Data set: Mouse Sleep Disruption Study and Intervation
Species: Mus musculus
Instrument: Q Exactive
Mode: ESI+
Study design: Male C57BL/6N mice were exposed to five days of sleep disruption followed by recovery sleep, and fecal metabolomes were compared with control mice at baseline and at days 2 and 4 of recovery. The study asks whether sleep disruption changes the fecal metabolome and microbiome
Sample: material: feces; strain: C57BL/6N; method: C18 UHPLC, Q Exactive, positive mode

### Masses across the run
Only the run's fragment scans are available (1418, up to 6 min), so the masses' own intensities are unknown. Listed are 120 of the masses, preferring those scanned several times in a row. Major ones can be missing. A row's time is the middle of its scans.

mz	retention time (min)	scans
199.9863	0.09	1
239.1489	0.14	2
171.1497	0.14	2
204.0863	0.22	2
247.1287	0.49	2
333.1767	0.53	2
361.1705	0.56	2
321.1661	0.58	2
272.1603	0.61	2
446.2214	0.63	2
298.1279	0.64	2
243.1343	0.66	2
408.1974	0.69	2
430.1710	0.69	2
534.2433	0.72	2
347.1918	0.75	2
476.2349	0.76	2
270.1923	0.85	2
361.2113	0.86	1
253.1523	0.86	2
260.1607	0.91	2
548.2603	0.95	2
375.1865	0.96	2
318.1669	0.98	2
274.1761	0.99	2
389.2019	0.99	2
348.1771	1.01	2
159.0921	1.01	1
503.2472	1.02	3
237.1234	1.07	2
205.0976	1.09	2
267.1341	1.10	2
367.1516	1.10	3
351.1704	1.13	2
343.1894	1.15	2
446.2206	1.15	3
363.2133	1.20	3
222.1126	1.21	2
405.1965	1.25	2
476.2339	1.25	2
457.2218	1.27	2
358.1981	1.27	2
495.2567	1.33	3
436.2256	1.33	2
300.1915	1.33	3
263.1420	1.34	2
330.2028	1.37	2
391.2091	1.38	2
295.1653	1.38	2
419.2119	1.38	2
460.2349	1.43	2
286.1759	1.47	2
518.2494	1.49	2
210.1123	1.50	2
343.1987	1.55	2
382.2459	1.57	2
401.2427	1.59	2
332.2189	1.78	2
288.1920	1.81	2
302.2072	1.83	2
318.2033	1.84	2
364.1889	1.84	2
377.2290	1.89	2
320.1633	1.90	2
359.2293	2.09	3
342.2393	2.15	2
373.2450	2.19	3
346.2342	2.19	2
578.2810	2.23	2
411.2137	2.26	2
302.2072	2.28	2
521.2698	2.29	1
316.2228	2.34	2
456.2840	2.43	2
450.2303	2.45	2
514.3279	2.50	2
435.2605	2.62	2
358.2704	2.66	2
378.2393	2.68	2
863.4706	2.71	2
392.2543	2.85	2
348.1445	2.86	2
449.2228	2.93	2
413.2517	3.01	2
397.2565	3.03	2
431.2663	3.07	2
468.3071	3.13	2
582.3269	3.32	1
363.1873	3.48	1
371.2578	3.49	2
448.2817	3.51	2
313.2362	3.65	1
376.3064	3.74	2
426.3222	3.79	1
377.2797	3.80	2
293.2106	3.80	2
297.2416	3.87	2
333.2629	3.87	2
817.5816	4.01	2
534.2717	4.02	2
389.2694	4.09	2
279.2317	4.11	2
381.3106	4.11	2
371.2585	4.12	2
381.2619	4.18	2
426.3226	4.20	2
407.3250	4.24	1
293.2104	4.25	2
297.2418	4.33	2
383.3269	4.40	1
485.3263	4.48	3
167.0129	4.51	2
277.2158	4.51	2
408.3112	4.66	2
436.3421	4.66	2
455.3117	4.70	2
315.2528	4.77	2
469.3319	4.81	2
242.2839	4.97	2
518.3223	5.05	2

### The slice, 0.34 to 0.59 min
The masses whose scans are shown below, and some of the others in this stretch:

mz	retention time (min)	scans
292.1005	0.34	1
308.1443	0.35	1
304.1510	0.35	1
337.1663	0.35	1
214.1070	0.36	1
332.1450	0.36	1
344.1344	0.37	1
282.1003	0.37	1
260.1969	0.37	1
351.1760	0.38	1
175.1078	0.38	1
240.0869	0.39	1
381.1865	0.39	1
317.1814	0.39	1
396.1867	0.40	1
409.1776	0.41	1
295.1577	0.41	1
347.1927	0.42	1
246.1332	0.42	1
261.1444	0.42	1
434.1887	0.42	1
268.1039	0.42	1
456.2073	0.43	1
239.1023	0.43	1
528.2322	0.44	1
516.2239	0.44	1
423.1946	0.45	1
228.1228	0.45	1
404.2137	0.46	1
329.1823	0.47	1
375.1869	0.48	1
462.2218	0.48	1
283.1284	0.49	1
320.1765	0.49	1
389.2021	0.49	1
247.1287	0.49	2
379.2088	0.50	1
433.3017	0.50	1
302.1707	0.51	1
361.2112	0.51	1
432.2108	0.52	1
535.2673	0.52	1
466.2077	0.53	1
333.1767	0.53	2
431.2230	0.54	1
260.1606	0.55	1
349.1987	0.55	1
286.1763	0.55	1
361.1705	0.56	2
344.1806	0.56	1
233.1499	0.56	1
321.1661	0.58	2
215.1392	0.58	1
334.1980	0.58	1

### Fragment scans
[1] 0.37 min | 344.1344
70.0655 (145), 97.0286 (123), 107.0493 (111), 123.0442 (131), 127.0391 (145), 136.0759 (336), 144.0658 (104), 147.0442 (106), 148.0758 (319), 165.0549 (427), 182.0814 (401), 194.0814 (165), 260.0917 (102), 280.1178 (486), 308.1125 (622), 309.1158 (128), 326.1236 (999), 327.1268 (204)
C15H22NO8+; most likely C15H21NO8 as [M+H]+. No structure assigned. (p = 0.96).
Peaks: m/z 326.1236 C15H20NO7+ (loss of H2O); m/z 308.1125 C15H18NO6+ (loss of 2 H2O); m/z 280.1178 C14H18NO5+ (loss of CH2O2 + H2O); m/z 260.0917 C14H14NO4+; m/z 194.0814 C10H12NO3+ (loss of C5H10O5); m/z 182.0814 C9H12NO3+ (loss of C6H10O5); m/z 165.0549 C9H9O3+ (loss of C6H13NO5); m/z 148.0758 C9H10NO+ (loss of C6H12O7); m/z 147.0442 C9H7O2+ (loss of C6H15NO6); m/z 144.0658 C6H10NO3+; m/z 136.0759 C8H10NO+; m/z 127.0391 C6H7O3+; m/z 123.0442 C7H7O2+; m/z 107.0493 C7H7O+; m/z 97.0286 C5H5O2+; m/z 70.0655 C4H8N+
Ranked candidates for C15H21NO8 [M+H]+: N-(1-deoxy-fructopyranos-1-yl)-tyrosine betaine, O=C(O)C(Cc1ccc(O)cc1)NCC1(O)OCC(O)C(O)C1O 0.18; N-Fructosyl tyrosine, O=C(O)C(Cc1ccc(O)cc1)NCC1(O)OC(CO)C(O)C1O 0.17; O=C(O)C(Cc1ccc(O)cc1)NCC(=O)C(O)C(O)C(O)CO 0.03; not listed 0.62

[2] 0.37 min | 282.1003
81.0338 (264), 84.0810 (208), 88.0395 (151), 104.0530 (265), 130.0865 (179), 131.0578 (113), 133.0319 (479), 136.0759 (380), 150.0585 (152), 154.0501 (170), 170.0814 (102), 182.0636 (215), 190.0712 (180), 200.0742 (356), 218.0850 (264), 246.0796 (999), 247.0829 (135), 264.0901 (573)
C10H20NO6S+; most likely C10H19NO6S as [M+H]+. No structure assigned. (p = 0.86).
Peaks: m/z 264.0901 C10H18NO5S+ (loss of H2O); m/z 246.0796 C10H16NO4S+ (loss of 2 H2O); m/z 218.0850 C9H16NO3S+ (loss of CH2O2 + H2O); m/z 200.0742 C9H14NO2S+; m/z 190.0712 C7H12NO5+ (loss of C3H8OS); m/z 182.0636 C9H12NOS+; m/z 170.0814 C8H12NO3+; m/z 154.0501 C7H8NO3+; m/z 150.0585 C5H12NO2S+ (loss of C5H8O4); m/z 136.0759 C8H10NO+; m/z 133.0319 C5H9O2S+ (loss of C5H11NO4); m/z 130.0865 C6H12NO2+ (loss of C4H8O4S); m/z 104.0530 C4H10NS+ (loss of C6H10O6); m/z 88.0395 C3H6NO2+ (loss of C7H14O4S); m/z 84.0810 C5H10N+ (loss of C5H10O6S); m/z 81.0338 C5H5O+
Ranked candidates for C10H19NO6S [M+H]+: CSCCC(NCC(=O)C(O)C(O)CO)C(=O)O 0.12; not listed 0.88

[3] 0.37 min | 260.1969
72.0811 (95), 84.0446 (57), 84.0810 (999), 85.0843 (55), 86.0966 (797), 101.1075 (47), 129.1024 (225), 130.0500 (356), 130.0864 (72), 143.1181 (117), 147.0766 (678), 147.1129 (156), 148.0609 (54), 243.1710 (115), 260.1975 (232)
C12H26N3O3+; most likely C12H25N3O3 as [M+H]+. No structure assigned. (p = 0.98).
Peaks: m/z 260.1975 C12H26N3O3+ (precursor); m/z 243.1710 C12H23N2O3+ (loss of NH3); m/z 147.1129 C6H15N2O2+ (loss of C6H11NO); m/z 147.0766 C5H11N2O3+ (loss of C7H15N); m/z 143.1181 C7H15N2O+ (loss of C5H11NO2); m/z 130.0864 C6H12NO2+ (loss of C6H14N2O); m/z 130.0500 C5H8NO3+ (loss of C7H18N2); m/z 129.1024 C6H13N2O+ (loss of C6H13NO2); m/z 101.1075 C5H13N2+ (loss of C7H13NO3); m/z 86.0966 C5H12N+ (loss of C7H14N2O3); m/z 84.0810 C5H10N+ (loss of C7H16N2O3); m/z 84.0446 C4H6NO+ (loss of C8H20N2O2); m/z 72.0811 C4H10N+ (loss of C8H16N2O3)
Ranked candidates for C12H25N3O3 [M+H]+: Lysyl-Isoleucine, CCC(C)C(NC(=O)C(N)CCCCN)C(=O)O 0.09; isoleucyl-lysine, CCC(C)C(N)C(=O)NC(CCCCN)C(=O)O 0.05; H-Lys-Leu-OH, CC(C)CC(NC(=O)C(N)CCCCN)C(=O)O 0.05; 6-amino-2-(2-aminohexanoylamino)hexanoic acid, CCCCC(N)C(=O)NC(CCCCN)C(=O)O 0.03; not listed 0.78

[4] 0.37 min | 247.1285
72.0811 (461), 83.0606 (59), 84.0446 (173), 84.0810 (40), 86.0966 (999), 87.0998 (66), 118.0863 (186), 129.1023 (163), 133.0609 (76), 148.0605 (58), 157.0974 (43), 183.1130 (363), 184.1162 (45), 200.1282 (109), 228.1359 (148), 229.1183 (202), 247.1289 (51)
C10H19N2O5+; most likely C10H18N2O5 as [M+H]+. No structure assigned. (p = 0.99).
Peaks: m/z 247.1289 C10H19N2O5+ (precursor); m/z 229.1183 C10H17N2O4+ (loss of H2O); m/z 183.1130 C9H15N2O2+ (loss of CH2O2 + H2O); m/z 157.0974 C7H13N2O2+ (loss of C3H6O3); m/z 148.0605 C5H10NO4+ (loss of C5H9NO); m/z 133.0609 C4H9N2O3+ (loss of C6H10O2); m/z 129.1023 C6H13N2O+ (loss of C4H6O4); m/z 118.0863 C5H12NO2+ (loss of C5H7NO3); m/z 86.0966 C5H12N+ (loss of C5H7NO5); m/z 84.0810 C5H10N+ (loss of C5H9NO5); m/z 84.0446 C4H6NO+ (loss of C6H13NO4); m/z 83.0606 C4H7N2+ (loss of C6H12O5); m/z 72.0811 C4H10N+ (loss of C6H9NO5)
Ranked candidates for C10H18N2O5 [M+H]+: Ile-Asp, CCC(C)C(N)C(=O)NC(CC(=O)O)C(=O)O 0.13; Leu-Asp, CC(C)CC(N)C(=O)NC(CC(=O)O)C(=O)O 0.11; Asp-Ile, CCC(C)C(NC(=O)C(N)CC(=O)O)C(=O)O 0.07; not listed 0.69

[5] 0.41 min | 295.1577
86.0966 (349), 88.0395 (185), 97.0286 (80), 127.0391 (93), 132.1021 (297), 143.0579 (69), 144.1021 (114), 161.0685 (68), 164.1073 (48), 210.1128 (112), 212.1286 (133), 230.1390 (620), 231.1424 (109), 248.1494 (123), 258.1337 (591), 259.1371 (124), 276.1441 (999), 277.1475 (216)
C12H24NO7+; most likely C12H23NO7 as [M+H]+. No structure assigned. The selected precursor is its M+1 isotope peak. (p = 0.77)

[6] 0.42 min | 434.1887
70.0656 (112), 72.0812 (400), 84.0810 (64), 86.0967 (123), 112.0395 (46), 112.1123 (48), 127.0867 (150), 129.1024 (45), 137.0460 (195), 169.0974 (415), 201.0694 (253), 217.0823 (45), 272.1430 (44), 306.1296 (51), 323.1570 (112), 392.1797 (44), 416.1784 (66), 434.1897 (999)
C17H32N5O4S2+; most likely C17H31N5O4S2 as [M+H]+. No structure assigned. (p = 0.84).
Peaks: m/z 434.1897 C17H32N5O4S2+ (precursor); m/z 416.1784 C17H30N5O3S2+ (loss of H2O); m/z 392.1797 C15H30N5O3S2+ (loss of C2H2O); m/z 323.1570 C12H27N4O2S2+ (loss of C5H5NO2); m/z 306.1296 C12H24N3O2S2+ (loss of C5H8N2O2); m/z 272.1430 C12H22N3O2S+ (loss of C5H10N2O2S); m/z 217.0823 C9H17N2S2+; m/z 169.0974 C8H13N2O2+; m/z 129.1024 C6H13N2O+; m/z 127.0867 C6H11N2O+; m/z 112.1123 C7H14N+; m/z 112.0395 C5H6NO2+; m/z 86.0967 C5H12N+; m/z 84.0810 C5H10N+; m/z 72.0812 C4H10N+; m/z 70.0656 C4H8N+

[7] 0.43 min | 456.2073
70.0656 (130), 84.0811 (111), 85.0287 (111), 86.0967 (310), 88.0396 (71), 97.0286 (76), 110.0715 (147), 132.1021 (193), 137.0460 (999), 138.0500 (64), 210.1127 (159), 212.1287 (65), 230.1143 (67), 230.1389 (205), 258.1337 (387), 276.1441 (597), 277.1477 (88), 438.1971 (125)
C18H34NO12+; most likely C18H33NO12 as [M+H]+. No structure assigned. (p = 0.97).
Peaks: m/z 438.1971 C18H32NO11+ (loss of H2O); m/z 276.1441 C12H22NO6+ (loss of C6H12O6); m/z 258.1337 C12H20NO5+ (loss of C6H14O7); m/z 230.1389 C11H20NO4+; m/z 212.1287 C11H18NO3+; m/z 210.1127 C11H16NO3+; m/z 132.1021 C6H14NO2+; m/z 97.0286 C5H5O2+; m/z 88.0396 C3H6NO2+; m/z 86.0967 C5H12N+; m/z 85.0287 C4H5O2+; m/z 84.0811 C5H10N+; m/z 70.0656 C4H8N+
Ranked candidates for C18H33NO12 [M+H]+: CC(C)CC(NCC1(O)OC(CO)C(OC2OC(CO)C(O)C(O)C2O)C1O)C(=O)O 0.10; CC(C)CC(NCC1(O)OCC(O)C(OC2OC(CO)C(O)C(O)C2O)C1O)C(=O)O 0.08; not listed 0.82

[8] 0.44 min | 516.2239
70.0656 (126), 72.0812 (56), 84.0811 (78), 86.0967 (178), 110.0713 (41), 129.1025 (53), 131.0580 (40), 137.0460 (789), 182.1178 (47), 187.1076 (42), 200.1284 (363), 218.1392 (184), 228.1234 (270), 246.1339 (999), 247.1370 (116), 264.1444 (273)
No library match. No formula scored well. Fragments with one fitting formula: 129.1025 C6H13N2O+, 86.0967 C5H12N+, 84.0811 C5H10N+, 72.0812 C4H10N+, 70.0656 C4H8N+. Often a marker: 86.0967 (leucine or isoleucine immonium); isomers are possible.

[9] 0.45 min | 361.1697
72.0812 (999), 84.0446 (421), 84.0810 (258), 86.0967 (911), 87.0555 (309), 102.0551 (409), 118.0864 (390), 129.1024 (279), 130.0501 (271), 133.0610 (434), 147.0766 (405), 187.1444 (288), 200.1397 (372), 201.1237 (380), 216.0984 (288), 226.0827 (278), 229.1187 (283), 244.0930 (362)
[M+H]+ of C14H24N4O7; a weak lead is Asp-Gln-Val, CC(C)C(NC(=O)C(CCC(N)=O)NC(=O)C(N)CC(=O)O)C(=O)O or something close to it. (p = 0.51).
Peaks: m/z 244.0930 C9H14N3O5+ (loss of C5H11NO2); m/z 229.1187 C10H17N2O4+ (loss of C4H8N2O3); m/z 226.0827 C9H12N3O4+ (loss of C5H13NO3); m/z 216.0984 C8H14N3O4+ (loss of C6H11NO3); m/z 201.1237 C9H17N2O3+ (loss of C5H8N2O4); m/z 200.1397 C9H18N3O2+ (loss of C5H7NO5); m/z 187.1444 C9H19N2O2+ (loss of C5H6N2O5); m/z 147.0766 C5H11N2O3+; m/z 133.0610 C4H9N2O3+; m/z 130.0501 C5H8NO3+; m/z 129.1024 C6H13N2O+; m/z 118.0864 C5H12NO2+; m/z 102.0551 C4H8NO2+; m/z 87.0555 C3H7N2O+; m/z 86.0967 C5H12N+; m/z 84.0810 C5H10N+; m/z 84.0446 C4H6NO+; m/z 72.0812 C4H10N+

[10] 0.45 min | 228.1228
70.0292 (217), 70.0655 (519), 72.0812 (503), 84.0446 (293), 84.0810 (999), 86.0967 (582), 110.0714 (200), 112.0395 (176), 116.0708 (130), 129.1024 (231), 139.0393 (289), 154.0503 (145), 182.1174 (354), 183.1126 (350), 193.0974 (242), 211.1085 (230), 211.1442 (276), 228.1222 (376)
Best ion formula, uncertain: C11H18NO4+. (p = 0.59).
Peaks: m/z 228.1222 C11H18NO4+ (precursor); m/z 182.1174 C10H16NO2+ (loss of CH2O2); m/z 154.0503 C7H8NO3+ (loss of C4H10O); m/z 139.0393 C7H7O3+ (loss of C4H11NO); m/z 116.0708 C5H10NO2+ (loss of C6H8O2); m/z 112.0395 C5H6NO2+ (loss of C6H12O2); m/z 86.0967 C5H12N+ (loss of C6H6O4); m/z 84.0810 C5H10N+ (loss of C6H8O4); m/z 84.0446 C4H6NO+ (loss of C7H12O3); m/z 72.0812 C4H10N+ (loss of C7H8O4); m/z 70.0655 C4H8N+ (loss of C7H10O4); m/z 70.0292 C3H4NO+ (loss of C8H14O3)

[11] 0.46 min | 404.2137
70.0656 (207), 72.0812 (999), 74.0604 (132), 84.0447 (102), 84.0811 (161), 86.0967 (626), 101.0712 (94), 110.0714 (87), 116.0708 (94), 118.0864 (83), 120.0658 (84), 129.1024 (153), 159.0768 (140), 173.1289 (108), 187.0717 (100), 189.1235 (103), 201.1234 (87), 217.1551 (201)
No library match. Tentative formulas, best first: C16H30N5O7+ 0.10. Fragments with one fitting formula: 118.0864 C5H12NO2+, 116.0708 C5H10NO2+, 101.0712 C4H9N2O+, 86.0967 C5H12N+, 84.0811 C5H10N+, 84.0447 C4H6NO+, 74.0604 C3H8NO+, 72.0812 C4H10N+, 70.0656 C4H8N+. Often a marker: 86.0967 (leucine or isoleucine immonium), 84.0811 (lysine or pipecolate immonium), 70.0656 (proline immonium); isomers are possible.

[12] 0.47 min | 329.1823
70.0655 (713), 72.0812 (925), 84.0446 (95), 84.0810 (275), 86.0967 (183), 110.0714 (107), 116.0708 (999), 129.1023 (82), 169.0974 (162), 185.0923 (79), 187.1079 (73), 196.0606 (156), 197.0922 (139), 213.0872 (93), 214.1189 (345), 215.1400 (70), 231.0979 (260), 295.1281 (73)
[M+H]+ of C14H24N4O5; a weak lead is Val-Asn-Pro, CC(C)C(N)C(=O)NC(CC(N)=O)C(=O)N1CCCC1C(=O)O or something close to it. (p = 0.64).
Peaks: m/z 231.0979 C9H15N2O5+ (loss of C5H10N2); m/z 215.1400 C10H19N2O3+ (loss of C4H6N2O2); m/z 214.1189 C9H16N3O3+ (loss of C5H9NO2); m/z 213.0872 C9H13N2O4+ (loss of C5H12N2O); m/z 197.0922 C9H13N2O3+ (loss of C5H12N2O2); m/z 196.0606 C9H10NO4+ (loss of C5H15N3O); m/z 187.1079 C8H15N2O3+ (loss of C6H10N2O2); m/z 185.0923 C8H13N2O3+ (loss of C6H12N2O2); m/z 169.0974 C8H13N2O2+ (loss of C6H12N2O3); m/z 129.1023 C6H13N2O+; m/z 116.0708 C5H10NO2+; m/z 110.0714 C5H8N3+; m/z 86.0967 C5H12N+; m/z 84.0810 C5H10N+; m/z 84.0446 C4H6NO+; m/z 72.0812 C4H10N+; m/z 70.0655 C4H8N+

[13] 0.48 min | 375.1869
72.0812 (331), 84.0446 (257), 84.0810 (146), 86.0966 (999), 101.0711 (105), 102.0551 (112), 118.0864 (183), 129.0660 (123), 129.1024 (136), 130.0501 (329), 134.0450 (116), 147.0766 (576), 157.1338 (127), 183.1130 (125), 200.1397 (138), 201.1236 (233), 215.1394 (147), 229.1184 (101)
[M+H]+ of C15H26N4O7; a weak lead is Leu-Asp-Gln, CC(C)CC(N)C(=O)NC(CC(=O)O)C(=O)NC(CCC(N)=O)C(=O)O or something close to it. (p = 0.52). Class: Polypeptides.
Peaks: m/z 229.1184 C10H17N2O4+ (loss of C5H10N2O3); m/z 215.1394 C10H19N2O3+ (loss of C5H8N2O4); m/z 201.1236 C9H17N2O3+ (loss of C6H10N2O4); m/z 200.1397 C9H18N3O2+ (loss of C6H9NO5); m/z 183.1130 C9H15N2O2+ (loss of C6H12N2O5); m/z 157.1338 C8H17N2O+; m/z 147.0766 C5H11N2O3+; m/z 134.0450 C4H8NO4+; m/z 130.0501 C5H8NO3+; m/z 129.1024 C6H13N2O+; m/z 129.0660 C5H9N2O2+; m/z 118.0864 C5H12NO2+; m/z 102.0551 C4H8NO2+; m/z 101.0711 C4H9N2O+; m/z 86.0966 C5H12N+; m/z 84.0810 C5H10N+; m/z 84.0446 C4H6NO+; m/z 72.0812 C4H10N+
Ranked candidates for C15H26N4O7 [M+H]+: Leu-Asp-Gln, CC(C)CC(N)C(=O)NC(CC(=O)O)C(=O)NC(CCC(N)=O)C(=O)O 0.16; not listed 0.84

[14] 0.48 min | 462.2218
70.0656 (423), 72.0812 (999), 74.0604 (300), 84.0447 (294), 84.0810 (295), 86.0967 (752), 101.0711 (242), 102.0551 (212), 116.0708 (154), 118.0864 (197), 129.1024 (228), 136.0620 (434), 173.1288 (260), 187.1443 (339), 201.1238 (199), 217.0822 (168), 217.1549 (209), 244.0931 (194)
C18H32N5O9+; most likely C18H31N5O9 as [M+H]+. No structure assigned. (p = 0.72).
Peaks: m/z 244.0931 C9H14N3O5+; m/z 217.1549 C10H21N2O3+; m/z 217.0822 C8H13N2O5+; m/z 201.1238 C9H17N2O3+; m/z 187.1443 C9H19N2O2+; m/z 173.1288 C8H17N2O2+; m/z 136.0620 C5H6N5+; m/z 129.1024 C6H13N2O+; m/z 118.0864 C5H12NO2+; m/z 116.0708 C5H10NO2+; m/z 102.0551 C4H8NO2+; m/z 101.0711 C4H9N2O+; m/z 86.0967 C5H12N+; m/z 84.0810 C5H10N+; m/z 84.0447 C4H6NO+; m/z 74.0604 C3H8NO+; m/z 72.0812 C4H10N+; m/z 70.0656 C4H8N+

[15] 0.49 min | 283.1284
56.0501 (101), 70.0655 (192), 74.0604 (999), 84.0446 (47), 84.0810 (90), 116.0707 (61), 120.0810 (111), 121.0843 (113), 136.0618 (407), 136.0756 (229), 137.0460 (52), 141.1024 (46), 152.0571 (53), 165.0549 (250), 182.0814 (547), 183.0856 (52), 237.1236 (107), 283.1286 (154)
[M+H]+ of C13H18N2O5; probably Thr-Tyr, CC(O)C(N)C(=O)NC(Cc1ccc(O)cc1)C(=O)O or a near isomer. (p = 0.74).
Peaks: m/z 283.1286 C13H19N2O5+ (precursor); m/z 237.1236 C12H17N2O3+ (loss of CH2O2); m/z 182.0814 C9H12NO3+ (loss of C4H7NO2); m/z 165.0549 C9H9O3+ (loss of C4H10N2O2); m/z 141.1024 C7H13N2O+ (loss of C6H6O4); m/z 136.0756 C8H10NO+ (loss of C5H9NO4); m/z 116.0707 C5H10NO2+ (loss of C8H9NO3); m/z 84.0810 C5H10N+ (loss of C8H9NO5); m/z 84.0446 C4H6NO+ (loss of C9H13NO4); m/z 74.0604 C3H8NO+; m/z 70.0655 C4H8N+; m/z 56.0501 C3H6N+

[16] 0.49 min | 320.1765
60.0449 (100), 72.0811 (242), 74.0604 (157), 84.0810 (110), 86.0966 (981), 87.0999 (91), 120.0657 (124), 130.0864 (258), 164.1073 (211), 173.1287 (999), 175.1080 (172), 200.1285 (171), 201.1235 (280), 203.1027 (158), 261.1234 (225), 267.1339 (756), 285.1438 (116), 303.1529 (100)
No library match. No formula scored well. Fragments with one fitting formula: 86.0966 C5H12N+, 84.0810 C5H10N+, 74.0604 C3H8NO+, 72.0811 C4H10N+, 60.0449 C2H6NO+. Often a marker: 86.0966 (leucine or isoleucine immonium); isomers are possible.

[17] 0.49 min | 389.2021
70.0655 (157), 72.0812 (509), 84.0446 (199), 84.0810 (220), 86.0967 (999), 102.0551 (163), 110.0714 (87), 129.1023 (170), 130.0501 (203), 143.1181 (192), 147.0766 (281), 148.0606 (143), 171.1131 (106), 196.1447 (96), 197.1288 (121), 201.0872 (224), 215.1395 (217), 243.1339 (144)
[M+H]+ of C16H28N4O7; a weak lead is Gln-Leu-Glu, CC(C)CC(NC(=O)C(N)CCC(N)=O)C(=O)NC(CCC(=O)O)C(=O)O or something close to it. This scan alone may not settle the call. (p = 0.51).
Peaks: m/z 243.1339 C11H19N2O4+ (loss of C5H10N2O3); m/z 215.1395 C10H19N2O3+ (loss of C6H10N2O4); m/z 201.0872 C8H13N2O4+ (loss of C8H16N2O3); m/z 197.1288 C10H17N2O2+ (loss of C6H12N2O5); m/z 196.1447 C10H18N3O+ (loss of C6H11NO6); m/z 171.1131 C8H15N2O2+; m/z 148.0606 C5H10NO4+; m/z 147.0766 C5H11N2O3+; m/z 143.1181 C7H15N2O+; m/z 130.0501 C5H8NO3+; m/z 129.1023 C6H13N2O+; m/z 110.0714 C5H8N3+; m/z 102.0551 C4H8NO2+; m/z 86.0967 C5H12N+; m/z 84.0810 C5H10N+; m/z 84.0446 C4H6NO+; m/z 72.0812 C4H10N+; m/z 70.0655 C4H8N+
Ranked candidates for C16H28N4O7 [M+H]+: Gln-Leu-Glu, CC(C)CC(NC(=O)C(N)CCC(N)=O)C(=O)NC(CCC(=O)O)C(=O)O 0.33; Gln-Ile-Glu, CCC(C)C(NC(=O)C(N)CCC(N)=O)C(=O)NC(CCC(=O)O)C(=O)O 0.03; not listed 0.64

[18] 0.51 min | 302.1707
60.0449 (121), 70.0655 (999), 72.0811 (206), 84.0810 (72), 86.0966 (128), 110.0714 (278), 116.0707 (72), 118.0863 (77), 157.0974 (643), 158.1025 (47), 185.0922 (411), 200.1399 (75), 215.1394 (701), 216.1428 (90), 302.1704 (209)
[M+H]+ of C13H23N3O5; probably Ser-Pro-Val, CC(C)C(NC(=O)C1CCCN1C(=O)C(N)CO)C(=O)O or a near isomer. (p = 0.71).
Peaks: m/z 302.1704 C13H24N3O5+ (precursor); m/z 215.1394 C10H19N2O3+ (loss of C3H5NO2); m/z 200.1399 C9H18N3O2+ (loss of C4H6O3); m/z 185.0922 C8H13N2O3+ (loss of C5H11NO2); m/z 157.0974 C7H13N2O2+ (loss of C6H11NO3); m/z 118.0863 C5H12NO2+ (loss of C8H12N2O3); m/z 116.0707 C5H10NO2+ (loss of C8H14N2O3); m/z 110.0714 C5H8N3+ (loss of C8H16O5); m/z 86.0966 C5H12N+; m/z 84.0810 C5H10N+; m/z 72.0811 C4H10N+; m/z 70.0655 C4H8N+; m/z 60.0449 C2H6NO+

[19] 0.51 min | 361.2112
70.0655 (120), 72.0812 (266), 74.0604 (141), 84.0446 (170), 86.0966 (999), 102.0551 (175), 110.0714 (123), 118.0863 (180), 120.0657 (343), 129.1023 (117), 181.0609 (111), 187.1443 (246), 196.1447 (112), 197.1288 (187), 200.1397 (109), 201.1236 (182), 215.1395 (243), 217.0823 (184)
[M+H]+ of C15H28N4O6; a weak lead is Leu-Gln-Thr, CC(C)CC(N)C(=O)NC(CCC(N)=O)C(=O)NC(C(=O)O)C(C)O or something close to it. (p = 0.52).
Peaks: m/z 217.0823 C8H13N2O5+ (loss of C7H16N2O); m/z 215.1395 C10H19N2O3+ (loss of C5H10N2O3); m/z 201.1236 C9H17N2O3+ (loss of C6H12N2O3); m/z 200.1397 C9H18N3O2+ (loss of C6H11NO4); m/z 197.1288 C10H17N2O2+ (loss of C5H12N2O4); m/z 196.1447 C10H18N3O+ (loss of C5H11NO5); m/z 187.1443 C9H19N2O2+ (loss of C6H10N2O4); m/z 181.0609 C8H9N2O3+; m/z 129.1023 C6H13N2O+; m/z 118.0863 C5H12NO2+; m/z 110.0714 C5H8N3+; m/z 102.0551 C4H8NO2+; m/z 86.0966 C5H12N+; m/z 84.0446 C4H6NO+; m/z 74.0604 C3H8NO+; m/z 72.0812 C4H10N+; m/z 70.0655 C4H8N+
Ranked candidates for C15H28N4O6 [M+H]+: Leu-Gln-Thr, CC(C)CC(N)C(=O)NC(CCC(N)=O)C(=O)NC(C(=O)O)C(C)O 0.33; Leu-Thr-Gln, CC(C)CC(N)C(=O)NC(C(=O)NC(CCC(N)=O)C(=O)O)C(C)O 0.05; Ile-Gln-Thr, CCC(C)C(N)C(=O)NC(CCC(N)=O)C(=O)NC(C(=O)O)C(C)O 0.05; not listed 0.57

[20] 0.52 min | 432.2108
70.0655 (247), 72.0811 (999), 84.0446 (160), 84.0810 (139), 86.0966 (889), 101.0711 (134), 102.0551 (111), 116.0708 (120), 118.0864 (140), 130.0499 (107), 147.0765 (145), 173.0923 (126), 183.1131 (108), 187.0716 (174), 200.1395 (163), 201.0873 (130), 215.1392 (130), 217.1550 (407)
Best ion formula, uncertain: C17H30N5O8+. (p = 0.74).
Peaks: m/z 217.1550 C10H21N2O3+; m/z 215.1392 C10H19N2O3+; m/z 201.0873 C8H13N2O4+; m/z 200.1395 C9H18N3O2+; m/z 187.0716 C7H11N2O4+; m/z 183.1131 C9H15N2O2+; m/z 173.0923 C7H13N2O3+; m/z 147.0765 C5H11N2O3+; m/z 130.0499 C5H8NO3+; m/z 118.0864 C5H12NO2+; m/z 116.0708 C5H10NO2+; m/z 102.0551 C4H8NO2+; m/z 101.0711 C4H9N2O+; m/z 86.0966 C5H12N+; m/z 84.0810 C5H10N+; m/z 84.0446 C4H6NO+; m/z 72.0811 C4H10N+; m/z 70.0655 C4H8N+

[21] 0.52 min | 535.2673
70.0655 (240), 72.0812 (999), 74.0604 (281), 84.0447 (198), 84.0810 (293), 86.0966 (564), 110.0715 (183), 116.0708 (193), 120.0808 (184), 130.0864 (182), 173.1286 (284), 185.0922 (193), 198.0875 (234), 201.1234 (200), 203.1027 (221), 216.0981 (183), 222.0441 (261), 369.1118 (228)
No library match. No formula scored well. Fragments with one fitting formula: 116.0708 C5H10NO2+, 86.0966 C5H12N+, 84.0810 C5H10N+, 84.0447 C4H6NO+, 74.0604 C3H8NO+, 72.0812 C4H10N+, 70.0655 C4H8N+. Often a marker: 86.0966 (leucine or isoleucine immonium), 84.0810 (lysine or pipecolate immonium), 84.0447 (glutamate or glutamine fragment); isomers are possible.

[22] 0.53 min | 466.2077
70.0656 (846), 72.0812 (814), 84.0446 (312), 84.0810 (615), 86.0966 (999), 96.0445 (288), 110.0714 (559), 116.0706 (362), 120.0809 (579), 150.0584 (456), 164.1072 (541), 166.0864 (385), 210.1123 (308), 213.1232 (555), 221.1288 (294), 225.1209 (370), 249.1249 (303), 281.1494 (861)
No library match. No formula scored well. Fragments with one fitting formula: 116.0706 C5H10NO2+, 86.0966 C5H12N+, 84.0810 C5H10N+, 84.0446 C4H6NO+, 72.0812 C4H10N+, 70.0656 C4H8N+. Often a marker: 86.0966 (leucine or isoleucine immonium), 84.0810 (lysine or pipecolate immonium), 84.0446 (glutamate or glutamine fragment); isomers are possible.

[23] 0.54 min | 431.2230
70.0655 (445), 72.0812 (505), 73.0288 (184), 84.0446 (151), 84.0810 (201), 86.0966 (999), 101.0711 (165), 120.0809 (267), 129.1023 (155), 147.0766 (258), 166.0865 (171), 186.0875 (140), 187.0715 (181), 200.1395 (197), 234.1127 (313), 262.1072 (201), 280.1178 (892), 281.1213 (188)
Best ion formula, uncertain: C17H31N6O7+. This scan alone may not settle the call. (p = 0.65).
Peaks: m/z 280.1178 C14H18NO5+ (loss of C3H13N5O2); m/z 262.1072 C14H16NO4+; m/z 234.1127 C13H16NO3+ (loss of C4H15N5O4); m/z 200.1395 C9H18N3O2+; m/z 187.0715 C7H11N2O4+; m/z 186.0875 C7H12N3O3+; m/z 166.0865 C9H12NO2+; m/z 147.0766 C5H11N2O3+; m/z 129.1023 C6H13N2O+; m/z 101.0711 C4H9N2O+; m/z 86.0966 C5H12N+; m/z 84.0810 C5H10N+; m/z 84.0446 C4H6NO+; m/z 73.0288 C3H5O2+; m/z 72.0812 C4H10N+; m/z 70.0655 C4H8N+

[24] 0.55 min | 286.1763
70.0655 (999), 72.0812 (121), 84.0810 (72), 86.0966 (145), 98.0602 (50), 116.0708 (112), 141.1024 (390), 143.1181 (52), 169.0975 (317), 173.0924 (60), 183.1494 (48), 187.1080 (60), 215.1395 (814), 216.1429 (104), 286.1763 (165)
[M+H]+ of C13H23N3O4; a weak lead is Ala-Pro-Val, CC(N)C(=O)N1CCCC1C(=O)NC(C(=O)O)C(C)C or something close to it. (p = 0.63).
Peaks: m/z 286.1763 C13H24N3O4+ (precursor); m/z 215.1395 C10H19N2O3+ (loss of C3H5NO); m/z 187.1080 C8H15N2O3+ (loss of C5H9NO); m/z 183.1494 C10H19N2O+ (loss of C3H5NO3); m/z 173.0924 C7H13N2O3+ (loss of C6H11NO); m/z 169.0975 C8H13N2O2+ (loss of C5H11NO2); m/z 143.1181 C7H15N2O+ (loss of C6H9NO3); m/z 141.1024 C7H13N2O+ (loss of C6H11NO3); m/z 116.0708 C5H10NO2+ (loss of C8H14N2O2); m/z 98.0602 C5H8NO+ (loss of C8H16N2O3); m/z 86.0966 C5H12N+; m/z 84.0810 C5H10N+; m/z 72.0812 C4H10N+; m/z 70.0655 C4H8N+

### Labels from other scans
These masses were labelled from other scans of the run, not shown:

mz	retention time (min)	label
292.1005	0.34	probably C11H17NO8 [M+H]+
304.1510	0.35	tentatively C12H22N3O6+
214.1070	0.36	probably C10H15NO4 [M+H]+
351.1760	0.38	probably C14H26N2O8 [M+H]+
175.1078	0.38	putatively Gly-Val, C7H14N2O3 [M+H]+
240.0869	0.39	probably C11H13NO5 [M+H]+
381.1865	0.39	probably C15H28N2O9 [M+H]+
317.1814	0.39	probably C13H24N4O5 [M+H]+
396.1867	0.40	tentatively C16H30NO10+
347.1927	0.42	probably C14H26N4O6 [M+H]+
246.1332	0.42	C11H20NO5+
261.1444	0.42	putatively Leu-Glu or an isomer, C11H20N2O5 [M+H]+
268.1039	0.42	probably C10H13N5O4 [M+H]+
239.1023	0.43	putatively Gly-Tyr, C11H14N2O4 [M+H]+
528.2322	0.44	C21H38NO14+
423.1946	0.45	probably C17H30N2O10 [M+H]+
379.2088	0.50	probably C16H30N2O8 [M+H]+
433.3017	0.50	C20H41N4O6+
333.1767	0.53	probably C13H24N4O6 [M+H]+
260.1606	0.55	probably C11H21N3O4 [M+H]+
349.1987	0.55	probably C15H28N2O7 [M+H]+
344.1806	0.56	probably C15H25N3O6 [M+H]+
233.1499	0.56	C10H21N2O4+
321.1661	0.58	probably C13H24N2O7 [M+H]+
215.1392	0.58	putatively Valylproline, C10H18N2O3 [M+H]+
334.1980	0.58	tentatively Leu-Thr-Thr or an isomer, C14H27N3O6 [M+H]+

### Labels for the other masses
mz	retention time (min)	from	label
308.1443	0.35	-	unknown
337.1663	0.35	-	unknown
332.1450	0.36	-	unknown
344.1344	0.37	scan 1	probably C15H21NO8 [M+H]+
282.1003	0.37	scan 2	probably C10H19NO6S [M+H]+
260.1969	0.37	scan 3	probably C12H25N3O3 [M+H]+
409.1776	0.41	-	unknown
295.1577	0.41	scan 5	perhaps an isotope peak of C12H24NO7+
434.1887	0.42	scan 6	probably C17H31N5O4S2 [M+H]+
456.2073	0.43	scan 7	probably C18H33NO12 [M+H]+
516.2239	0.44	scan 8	unknown
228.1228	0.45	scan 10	tentatively C11H18NO4+
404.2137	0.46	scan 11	unknown
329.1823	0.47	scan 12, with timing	tentatively Val-Asn-Pro or an isomer, C14H24N4O5 [M+H]+, though it may just be [M+H-H2O]+ of the molecule that gives 347.1927 (C14H26N4O6)
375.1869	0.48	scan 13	tentatively Leu-Asp-Gln or an isomer, C15H26N4O7 [M+H]+
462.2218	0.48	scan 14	probably C18H31N5O9 [M+H]+
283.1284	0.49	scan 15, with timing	likely Thr-Tyr or an isomer, C13H18N2O5 [M+H]+, though it may just be [M+Na]+ of the molecule that gives 261.1444 (putatively Leu-Glu or an isomer)
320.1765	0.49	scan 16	unknown
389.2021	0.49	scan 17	tentatively Gln-Leu-Glu or an isomer, C16H28N4O7 [M+H]+
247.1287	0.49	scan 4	probably C10H18N2O5 [M+H]+
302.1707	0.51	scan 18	likely Ser-Pro-Val or an isomer, C13H23N3O5 [M+H]+
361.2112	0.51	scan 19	tentatively Leu-Gln-Thr or an isomer, C15H28N4O6 [M+H]+
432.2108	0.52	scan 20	tentatively C17H30N5O8+
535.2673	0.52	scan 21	unknown
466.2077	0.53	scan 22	unknown
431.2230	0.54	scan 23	tentatively C17H31N6O7+
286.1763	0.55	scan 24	tentatively Ala-Pro-Val or an isomer, C13H23N3O4 [M+H]+
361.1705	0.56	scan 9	tentatively Asp-Gln-Val or an isomer, C14H24N4O7 [M+H]+